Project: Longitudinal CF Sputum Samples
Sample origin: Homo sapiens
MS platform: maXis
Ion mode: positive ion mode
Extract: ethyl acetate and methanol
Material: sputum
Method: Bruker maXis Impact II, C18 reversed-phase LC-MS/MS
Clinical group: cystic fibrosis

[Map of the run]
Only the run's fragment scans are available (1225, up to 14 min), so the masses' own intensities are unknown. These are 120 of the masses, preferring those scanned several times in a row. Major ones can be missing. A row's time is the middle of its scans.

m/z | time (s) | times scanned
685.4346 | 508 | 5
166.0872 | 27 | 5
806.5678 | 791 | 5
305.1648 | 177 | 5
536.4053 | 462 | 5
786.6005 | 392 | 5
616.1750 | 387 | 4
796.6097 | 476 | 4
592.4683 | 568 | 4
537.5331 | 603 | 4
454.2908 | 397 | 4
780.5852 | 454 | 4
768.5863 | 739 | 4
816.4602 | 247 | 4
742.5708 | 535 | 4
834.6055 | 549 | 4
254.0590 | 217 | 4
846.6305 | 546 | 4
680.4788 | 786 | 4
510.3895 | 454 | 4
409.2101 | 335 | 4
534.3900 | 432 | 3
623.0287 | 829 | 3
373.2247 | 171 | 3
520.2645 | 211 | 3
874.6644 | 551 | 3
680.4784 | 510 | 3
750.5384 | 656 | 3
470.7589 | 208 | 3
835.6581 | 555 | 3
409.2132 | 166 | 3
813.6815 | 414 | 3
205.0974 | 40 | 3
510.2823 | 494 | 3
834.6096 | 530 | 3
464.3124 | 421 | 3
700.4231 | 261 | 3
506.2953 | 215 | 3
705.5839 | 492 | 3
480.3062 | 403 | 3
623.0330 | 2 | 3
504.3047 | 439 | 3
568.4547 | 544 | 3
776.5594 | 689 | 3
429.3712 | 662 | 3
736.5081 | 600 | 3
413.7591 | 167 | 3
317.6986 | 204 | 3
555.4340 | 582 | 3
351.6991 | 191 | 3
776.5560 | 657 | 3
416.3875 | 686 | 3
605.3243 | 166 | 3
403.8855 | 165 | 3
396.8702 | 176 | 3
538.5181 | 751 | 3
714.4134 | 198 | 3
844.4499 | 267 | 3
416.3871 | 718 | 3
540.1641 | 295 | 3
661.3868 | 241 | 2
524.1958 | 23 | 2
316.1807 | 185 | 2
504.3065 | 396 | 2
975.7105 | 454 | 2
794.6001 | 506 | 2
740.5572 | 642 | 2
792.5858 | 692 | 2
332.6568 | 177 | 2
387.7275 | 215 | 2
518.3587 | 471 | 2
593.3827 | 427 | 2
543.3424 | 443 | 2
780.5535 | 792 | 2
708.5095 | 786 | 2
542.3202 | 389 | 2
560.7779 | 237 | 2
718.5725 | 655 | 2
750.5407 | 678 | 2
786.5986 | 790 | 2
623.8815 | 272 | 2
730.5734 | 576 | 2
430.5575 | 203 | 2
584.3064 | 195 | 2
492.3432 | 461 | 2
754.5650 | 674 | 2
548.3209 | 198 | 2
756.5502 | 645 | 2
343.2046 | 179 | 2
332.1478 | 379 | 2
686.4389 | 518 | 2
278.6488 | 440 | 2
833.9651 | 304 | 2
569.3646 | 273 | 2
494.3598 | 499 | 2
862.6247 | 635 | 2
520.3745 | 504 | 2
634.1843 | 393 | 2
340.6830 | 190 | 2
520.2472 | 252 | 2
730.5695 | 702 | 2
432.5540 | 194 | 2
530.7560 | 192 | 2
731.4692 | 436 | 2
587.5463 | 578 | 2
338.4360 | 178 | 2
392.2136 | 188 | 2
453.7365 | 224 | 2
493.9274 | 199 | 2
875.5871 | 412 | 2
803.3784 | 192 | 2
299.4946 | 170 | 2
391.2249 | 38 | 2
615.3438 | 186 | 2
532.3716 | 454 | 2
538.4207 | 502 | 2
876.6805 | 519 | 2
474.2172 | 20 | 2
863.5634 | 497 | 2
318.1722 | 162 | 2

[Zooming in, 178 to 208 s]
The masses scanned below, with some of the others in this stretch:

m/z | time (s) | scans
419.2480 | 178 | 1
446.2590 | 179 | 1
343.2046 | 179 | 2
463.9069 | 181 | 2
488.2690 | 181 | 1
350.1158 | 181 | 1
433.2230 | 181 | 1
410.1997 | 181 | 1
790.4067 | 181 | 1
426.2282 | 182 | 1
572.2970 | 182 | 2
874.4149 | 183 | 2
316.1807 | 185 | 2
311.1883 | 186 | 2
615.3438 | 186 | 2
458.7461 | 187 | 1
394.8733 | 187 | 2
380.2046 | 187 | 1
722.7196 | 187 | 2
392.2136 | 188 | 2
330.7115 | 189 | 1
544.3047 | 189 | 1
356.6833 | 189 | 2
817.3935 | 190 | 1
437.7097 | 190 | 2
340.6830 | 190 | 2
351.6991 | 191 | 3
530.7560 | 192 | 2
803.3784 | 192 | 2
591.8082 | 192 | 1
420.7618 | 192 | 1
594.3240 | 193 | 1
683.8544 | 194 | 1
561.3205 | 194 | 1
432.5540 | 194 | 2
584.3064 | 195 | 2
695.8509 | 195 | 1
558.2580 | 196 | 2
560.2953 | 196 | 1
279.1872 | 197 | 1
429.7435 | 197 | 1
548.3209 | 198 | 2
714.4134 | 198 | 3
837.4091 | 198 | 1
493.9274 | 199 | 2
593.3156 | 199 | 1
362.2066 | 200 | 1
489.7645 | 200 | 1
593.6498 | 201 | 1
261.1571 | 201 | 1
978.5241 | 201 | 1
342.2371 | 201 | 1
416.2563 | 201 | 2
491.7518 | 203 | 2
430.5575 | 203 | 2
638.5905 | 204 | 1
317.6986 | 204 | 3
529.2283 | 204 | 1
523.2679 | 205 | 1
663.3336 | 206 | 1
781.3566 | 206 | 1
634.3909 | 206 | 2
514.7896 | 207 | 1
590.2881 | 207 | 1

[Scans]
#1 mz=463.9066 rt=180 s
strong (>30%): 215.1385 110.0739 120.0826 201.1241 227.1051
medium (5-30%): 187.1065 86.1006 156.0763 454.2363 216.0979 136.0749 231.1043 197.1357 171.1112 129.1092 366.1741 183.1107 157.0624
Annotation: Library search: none. Formula: undetermined. By mass alone: 156.0763 C6H10N3O2+.

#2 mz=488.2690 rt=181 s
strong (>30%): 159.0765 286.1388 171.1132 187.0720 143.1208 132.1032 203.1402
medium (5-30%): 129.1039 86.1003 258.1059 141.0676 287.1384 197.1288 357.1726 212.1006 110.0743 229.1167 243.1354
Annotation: Likely formula C21H37N5O8 ([M+H]+, ion C21H38N5O8+). Estimated probability 0.97.
Ranked candidates for C21H37N5O8 [M+H]+:
CC(C)CC(NC(=O)C(C)NC(=O)C(CC(=O)O)NC(=O)C(C)NC(=O)C(N)C(C)C)C(=O)O (in silico), p=0.08
CCC(C)C(NC(=O)C(C)NC(=O)C(CC(=O)O)NC(=O)C(C)NC(=O)C(N)C(C)C)C(=O)O (in silico), p=0.03
not listed, p=0.89
Peak assignments:
132.1032: C6H14NO2+
159.0765: C6H11N2O3+
171.1132: C8H15N2O2+
187.0720: C7H11N2O4+
197.1288: C10H17N2O2+
203.1402: C9H19N2O3+
229.1167: C8H15N5O3+•
243.1354: C11H19N2O4+
258.1059: C5H16N5O7+
286.1388: C12H20N3O5+
287.1384: C13H21NO6+•

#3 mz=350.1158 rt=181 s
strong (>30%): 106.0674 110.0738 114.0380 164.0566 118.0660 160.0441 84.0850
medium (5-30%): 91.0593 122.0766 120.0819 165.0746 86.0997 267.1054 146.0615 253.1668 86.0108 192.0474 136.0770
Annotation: Ion formula C16H20N3O4S+; adduct and structure open. This scan alone may not settle the call.

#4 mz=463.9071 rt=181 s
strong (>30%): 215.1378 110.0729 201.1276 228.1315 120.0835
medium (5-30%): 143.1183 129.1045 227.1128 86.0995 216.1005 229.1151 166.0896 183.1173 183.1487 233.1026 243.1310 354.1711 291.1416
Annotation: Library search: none. Formula: undetermined.

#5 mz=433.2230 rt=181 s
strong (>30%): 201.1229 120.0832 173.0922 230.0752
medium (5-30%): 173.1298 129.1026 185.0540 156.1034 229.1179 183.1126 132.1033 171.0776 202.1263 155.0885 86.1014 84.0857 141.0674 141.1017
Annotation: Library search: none. Formula: undetermined. By mass alone: 173.0922 C7H13N2O3+.

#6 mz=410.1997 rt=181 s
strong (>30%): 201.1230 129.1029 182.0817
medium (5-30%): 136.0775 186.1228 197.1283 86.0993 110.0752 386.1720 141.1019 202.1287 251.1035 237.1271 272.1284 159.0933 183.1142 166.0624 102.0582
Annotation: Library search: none. Formula: undetermined. By mass alone: 129.1029 C6H13N2O+.

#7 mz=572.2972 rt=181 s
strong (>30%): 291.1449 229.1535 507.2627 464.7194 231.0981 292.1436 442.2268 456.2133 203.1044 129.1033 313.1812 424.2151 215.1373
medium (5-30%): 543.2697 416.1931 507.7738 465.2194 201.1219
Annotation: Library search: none. Formula: undetermined. By mass alone: 129.1033 C6H13N2O+.

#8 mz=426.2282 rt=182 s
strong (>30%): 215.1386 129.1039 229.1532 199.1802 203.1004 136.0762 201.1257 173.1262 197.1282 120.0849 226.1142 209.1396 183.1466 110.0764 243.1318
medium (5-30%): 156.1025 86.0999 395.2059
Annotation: Ion formula probably C25H32NO5+. This scan alone may not settle the call. Some main peaks are unassigned, so the spectrum may be mixed.

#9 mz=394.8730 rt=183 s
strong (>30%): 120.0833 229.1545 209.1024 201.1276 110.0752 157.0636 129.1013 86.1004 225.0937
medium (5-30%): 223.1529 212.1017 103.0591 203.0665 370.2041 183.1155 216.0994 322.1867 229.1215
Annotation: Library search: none. Formula: undetermined.

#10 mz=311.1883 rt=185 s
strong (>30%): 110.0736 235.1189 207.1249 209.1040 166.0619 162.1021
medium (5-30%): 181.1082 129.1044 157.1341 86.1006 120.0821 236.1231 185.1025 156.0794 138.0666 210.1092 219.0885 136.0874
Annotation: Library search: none. Formula: undetermined. By mass alone: 162.1021 C9H12N3+, 157.1341 C8H17N2O+.

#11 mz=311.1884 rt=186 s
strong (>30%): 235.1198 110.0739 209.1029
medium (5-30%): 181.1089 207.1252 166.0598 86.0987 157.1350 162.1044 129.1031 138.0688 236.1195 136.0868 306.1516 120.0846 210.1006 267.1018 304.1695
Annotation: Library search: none. Formula: undetermined. By mass alone: 136.0868 C7H10N3+, 129.1031 C6H13N2O+.

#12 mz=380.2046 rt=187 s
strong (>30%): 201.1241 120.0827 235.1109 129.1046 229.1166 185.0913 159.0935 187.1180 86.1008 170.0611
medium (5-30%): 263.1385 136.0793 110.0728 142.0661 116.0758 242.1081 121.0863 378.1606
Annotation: Ion formula probably C20H30NO6+. Some main peaks are unassigned, so the spectrum may be mixed.

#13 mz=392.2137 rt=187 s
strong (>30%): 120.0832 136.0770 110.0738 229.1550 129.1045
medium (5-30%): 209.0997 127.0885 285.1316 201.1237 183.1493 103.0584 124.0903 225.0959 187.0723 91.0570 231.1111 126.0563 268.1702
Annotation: Ion formula probably C20H30N3O5+. This scan alone may not settle the call.

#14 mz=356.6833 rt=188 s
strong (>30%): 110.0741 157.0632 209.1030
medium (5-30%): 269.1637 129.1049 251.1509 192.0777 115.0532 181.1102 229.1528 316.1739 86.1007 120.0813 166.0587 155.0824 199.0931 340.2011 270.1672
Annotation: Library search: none. Formula: undetermined. By mass alone: 120.0813 C8H10N+.

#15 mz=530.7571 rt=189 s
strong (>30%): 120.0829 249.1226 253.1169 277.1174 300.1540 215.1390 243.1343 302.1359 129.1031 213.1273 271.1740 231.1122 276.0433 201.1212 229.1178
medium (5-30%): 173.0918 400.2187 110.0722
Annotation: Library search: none. Formula: undetermined. By mass alone: 173.0918 C7H13N2O3+, 129.1031 C6H13N2O+.

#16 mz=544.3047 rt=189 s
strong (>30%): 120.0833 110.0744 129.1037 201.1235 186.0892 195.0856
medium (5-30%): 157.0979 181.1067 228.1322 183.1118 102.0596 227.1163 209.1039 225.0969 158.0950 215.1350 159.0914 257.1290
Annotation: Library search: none. Formula: undetermined. By mass alone: 159.0914 C10H11N2+.

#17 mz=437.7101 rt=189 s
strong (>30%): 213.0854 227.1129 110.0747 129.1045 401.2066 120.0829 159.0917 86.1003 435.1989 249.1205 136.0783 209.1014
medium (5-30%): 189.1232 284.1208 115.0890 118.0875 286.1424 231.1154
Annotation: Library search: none. Formula: undetermined. By mass alone: 159.0917 C10H11N2+, 118.0875 C5H12NO2+.

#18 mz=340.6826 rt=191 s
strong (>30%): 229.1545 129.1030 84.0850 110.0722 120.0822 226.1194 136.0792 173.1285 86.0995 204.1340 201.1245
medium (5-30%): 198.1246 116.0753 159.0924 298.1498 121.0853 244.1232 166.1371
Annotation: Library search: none. Formula: undetermined. By mass alone: 129.1030 C6H13N2O+.

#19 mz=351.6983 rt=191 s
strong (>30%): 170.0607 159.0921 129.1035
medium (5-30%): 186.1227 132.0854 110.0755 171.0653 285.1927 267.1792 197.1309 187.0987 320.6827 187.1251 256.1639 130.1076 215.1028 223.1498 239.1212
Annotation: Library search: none. Formula: undetermined. By mass alone: 129.1035 C6H13N2O+.

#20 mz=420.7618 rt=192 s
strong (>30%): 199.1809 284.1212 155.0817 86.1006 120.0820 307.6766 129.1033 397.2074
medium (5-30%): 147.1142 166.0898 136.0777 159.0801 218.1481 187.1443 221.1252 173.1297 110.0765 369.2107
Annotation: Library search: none. Formula: undetermined. By mass alone: 129.1033 C6H13N2O+, 120.0820 C8H10N+.

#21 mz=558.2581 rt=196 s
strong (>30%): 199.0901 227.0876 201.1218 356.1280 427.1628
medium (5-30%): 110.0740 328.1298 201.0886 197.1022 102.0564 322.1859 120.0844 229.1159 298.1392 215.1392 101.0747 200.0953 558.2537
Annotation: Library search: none. Formula: undetermined.

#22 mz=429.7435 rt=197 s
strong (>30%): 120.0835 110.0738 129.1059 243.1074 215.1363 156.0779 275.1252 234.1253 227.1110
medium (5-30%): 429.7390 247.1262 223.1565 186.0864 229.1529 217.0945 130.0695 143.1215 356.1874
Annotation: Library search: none. Formula: undetermined.

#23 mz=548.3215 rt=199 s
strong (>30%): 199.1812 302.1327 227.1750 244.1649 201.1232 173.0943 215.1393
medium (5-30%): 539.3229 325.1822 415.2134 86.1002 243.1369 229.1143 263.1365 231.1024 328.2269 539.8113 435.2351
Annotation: Ion formula probably C27H50NO8S+. The call may need more than this one scan. Some main peaks are unassigned, so the spectrum may be mixed.

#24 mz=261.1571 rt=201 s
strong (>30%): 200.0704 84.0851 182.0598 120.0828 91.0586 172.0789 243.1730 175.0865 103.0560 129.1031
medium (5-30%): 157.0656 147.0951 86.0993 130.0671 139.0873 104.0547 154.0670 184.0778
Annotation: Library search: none. Formula: undetermined. By mass alone: 139.0873 C7H11N2O+, 129.1031 C6H13N2O+.

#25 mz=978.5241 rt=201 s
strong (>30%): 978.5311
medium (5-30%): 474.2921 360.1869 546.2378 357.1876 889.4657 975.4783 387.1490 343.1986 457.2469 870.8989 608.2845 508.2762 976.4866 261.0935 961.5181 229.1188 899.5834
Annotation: Ion formula probably C47H80NO20+. Estimated probability 0.57.
Peak assignments:
343.1986: C14H31O9+
357.1876: C25H25O2+
360.1869: C13H30NO10+
387.1490: C14H27O12+
474.2921: C20H44NO11+
508.2762: C23H42NO11+
546.2378: C21H40NO15+
608.2845: C31H44O12+•
889.4657: C43H71NO18+•
978.5311: C47H80NO20+ (precursor)

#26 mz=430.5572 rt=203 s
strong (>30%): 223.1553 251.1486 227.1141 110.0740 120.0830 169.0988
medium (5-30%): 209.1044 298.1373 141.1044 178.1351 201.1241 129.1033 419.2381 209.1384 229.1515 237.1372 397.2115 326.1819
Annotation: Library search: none. Formula: undetermined. By mass alone: 129.1033 C6H13N2O+.

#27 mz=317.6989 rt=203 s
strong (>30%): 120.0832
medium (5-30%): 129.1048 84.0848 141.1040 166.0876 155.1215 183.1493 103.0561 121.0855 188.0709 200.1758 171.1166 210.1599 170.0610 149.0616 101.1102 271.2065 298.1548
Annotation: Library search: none. Formula: undetermined.

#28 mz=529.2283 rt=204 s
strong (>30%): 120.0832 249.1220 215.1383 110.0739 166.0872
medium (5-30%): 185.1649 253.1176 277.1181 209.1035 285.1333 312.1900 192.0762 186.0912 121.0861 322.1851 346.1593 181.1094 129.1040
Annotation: Likely formula C26H32N4O8 ([M+H]+, ion C26H33N4O8+). This scan alone may not settle the call. Estimated probability 0.84.
Ranked candidates for C26H32N4O8 [M+H]+:
NC(Cc1ccccc1)C(=O)NC(CCC(=O)O)C(=O)NC(CO)C(=O)NC(Cc1ccccc1)C(=O)O (in silico), p=0.15
not listed, p=0.85
Peak assignments:
166.0872: C9H12NO2+
181.1094: C8H13N4O+
185.1649: C10H21N2O+
186.0912: C12H12NO+
192.0762: C9H10N3O2+
215.1383: C10H19N2O3+
253.1176: C12H17N2O4+
277.1181: C14H17N2O4+
346.1593: C14H24N3O7+

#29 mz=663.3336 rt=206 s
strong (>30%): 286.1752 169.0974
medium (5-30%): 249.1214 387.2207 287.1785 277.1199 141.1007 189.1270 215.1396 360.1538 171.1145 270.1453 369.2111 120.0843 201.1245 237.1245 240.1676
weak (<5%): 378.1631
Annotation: Likely formula C31H46N6O10 ([M+H]+, ion C31H47N6O10+). Estimated probability 0.89. Class: Polypeptides.
Ranked candidates for C31H46N6O10 [M+H]+:
CC(NC(=O)C1CCCN1C(=O)C(NC(=O)C(Cc1ccccc1)NC(=O)C(N)CCC(=O)O)C(C)O)C(=O)NC(C(=O)O)C(C)C (in silico), p=0.19
not listed, p=0.81
Peak assignments:
169.0974: C8H13N2O2+
189.1270: C13H17O+
201.1245: C9H17N2O3+
215.1396: C10H19N2O3+
237.1245: C12H17N2O3+
240.1676: C7H22N5O4+
270.1453: C12H20N3O4+
378.1631: C13H24N5O8+

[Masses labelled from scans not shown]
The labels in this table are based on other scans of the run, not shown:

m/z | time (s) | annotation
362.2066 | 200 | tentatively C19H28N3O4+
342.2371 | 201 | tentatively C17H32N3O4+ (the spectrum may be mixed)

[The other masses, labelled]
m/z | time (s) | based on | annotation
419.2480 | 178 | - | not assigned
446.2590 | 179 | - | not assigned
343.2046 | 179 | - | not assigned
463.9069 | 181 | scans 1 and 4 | not assigned
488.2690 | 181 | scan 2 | probably C21H37N5O8 [M+H]+
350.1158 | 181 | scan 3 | probably C16H20N3O4S+
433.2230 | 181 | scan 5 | not assigned
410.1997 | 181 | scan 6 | not assigned
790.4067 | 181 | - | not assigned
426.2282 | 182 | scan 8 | tentatively C25H32NO5+ (the spectrum may be mixed)
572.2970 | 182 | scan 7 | not assigned
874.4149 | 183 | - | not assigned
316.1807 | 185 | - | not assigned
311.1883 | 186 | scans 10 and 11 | not assigned
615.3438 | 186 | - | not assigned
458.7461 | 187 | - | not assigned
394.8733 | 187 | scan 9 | not assigned
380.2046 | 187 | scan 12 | tentatively C20H30NO6+ (the spectrum may be mixed)
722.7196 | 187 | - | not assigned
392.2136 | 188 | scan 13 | tentatively C20H30N3O5+
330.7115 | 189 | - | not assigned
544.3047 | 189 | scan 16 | not assigned
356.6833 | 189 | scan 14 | not assigned
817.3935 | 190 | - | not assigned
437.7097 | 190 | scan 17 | not assigned
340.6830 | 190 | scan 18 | not assigned
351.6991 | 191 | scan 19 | not assigned
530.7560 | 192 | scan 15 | not assigned
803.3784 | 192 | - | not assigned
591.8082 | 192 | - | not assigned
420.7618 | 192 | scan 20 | not assigned
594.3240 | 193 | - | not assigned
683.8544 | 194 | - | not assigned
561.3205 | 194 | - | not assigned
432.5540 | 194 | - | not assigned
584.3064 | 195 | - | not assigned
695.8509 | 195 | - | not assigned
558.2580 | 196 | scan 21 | not assigned
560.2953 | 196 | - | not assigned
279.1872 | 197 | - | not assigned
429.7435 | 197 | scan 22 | not assigned
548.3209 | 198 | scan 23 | tentatively C27H50NO8S+ (the spectrum may be mixed)
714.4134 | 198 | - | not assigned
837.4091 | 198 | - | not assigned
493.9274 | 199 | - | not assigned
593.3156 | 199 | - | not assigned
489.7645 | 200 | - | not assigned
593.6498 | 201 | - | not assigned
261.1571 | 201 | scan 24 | not assigned
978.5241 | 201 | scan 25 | tentatively C47H80NO20+
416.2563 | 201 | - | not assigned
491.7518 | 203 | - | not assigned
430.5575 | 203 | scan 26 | not assigned
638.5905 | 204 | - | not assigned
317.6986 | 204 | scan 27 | not assigned
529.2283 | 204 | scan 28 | probably C26H32N4O8 [M+H]+
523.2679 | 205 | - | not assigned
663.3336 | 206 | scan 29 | probably C31H46N6O10 [M+H]+
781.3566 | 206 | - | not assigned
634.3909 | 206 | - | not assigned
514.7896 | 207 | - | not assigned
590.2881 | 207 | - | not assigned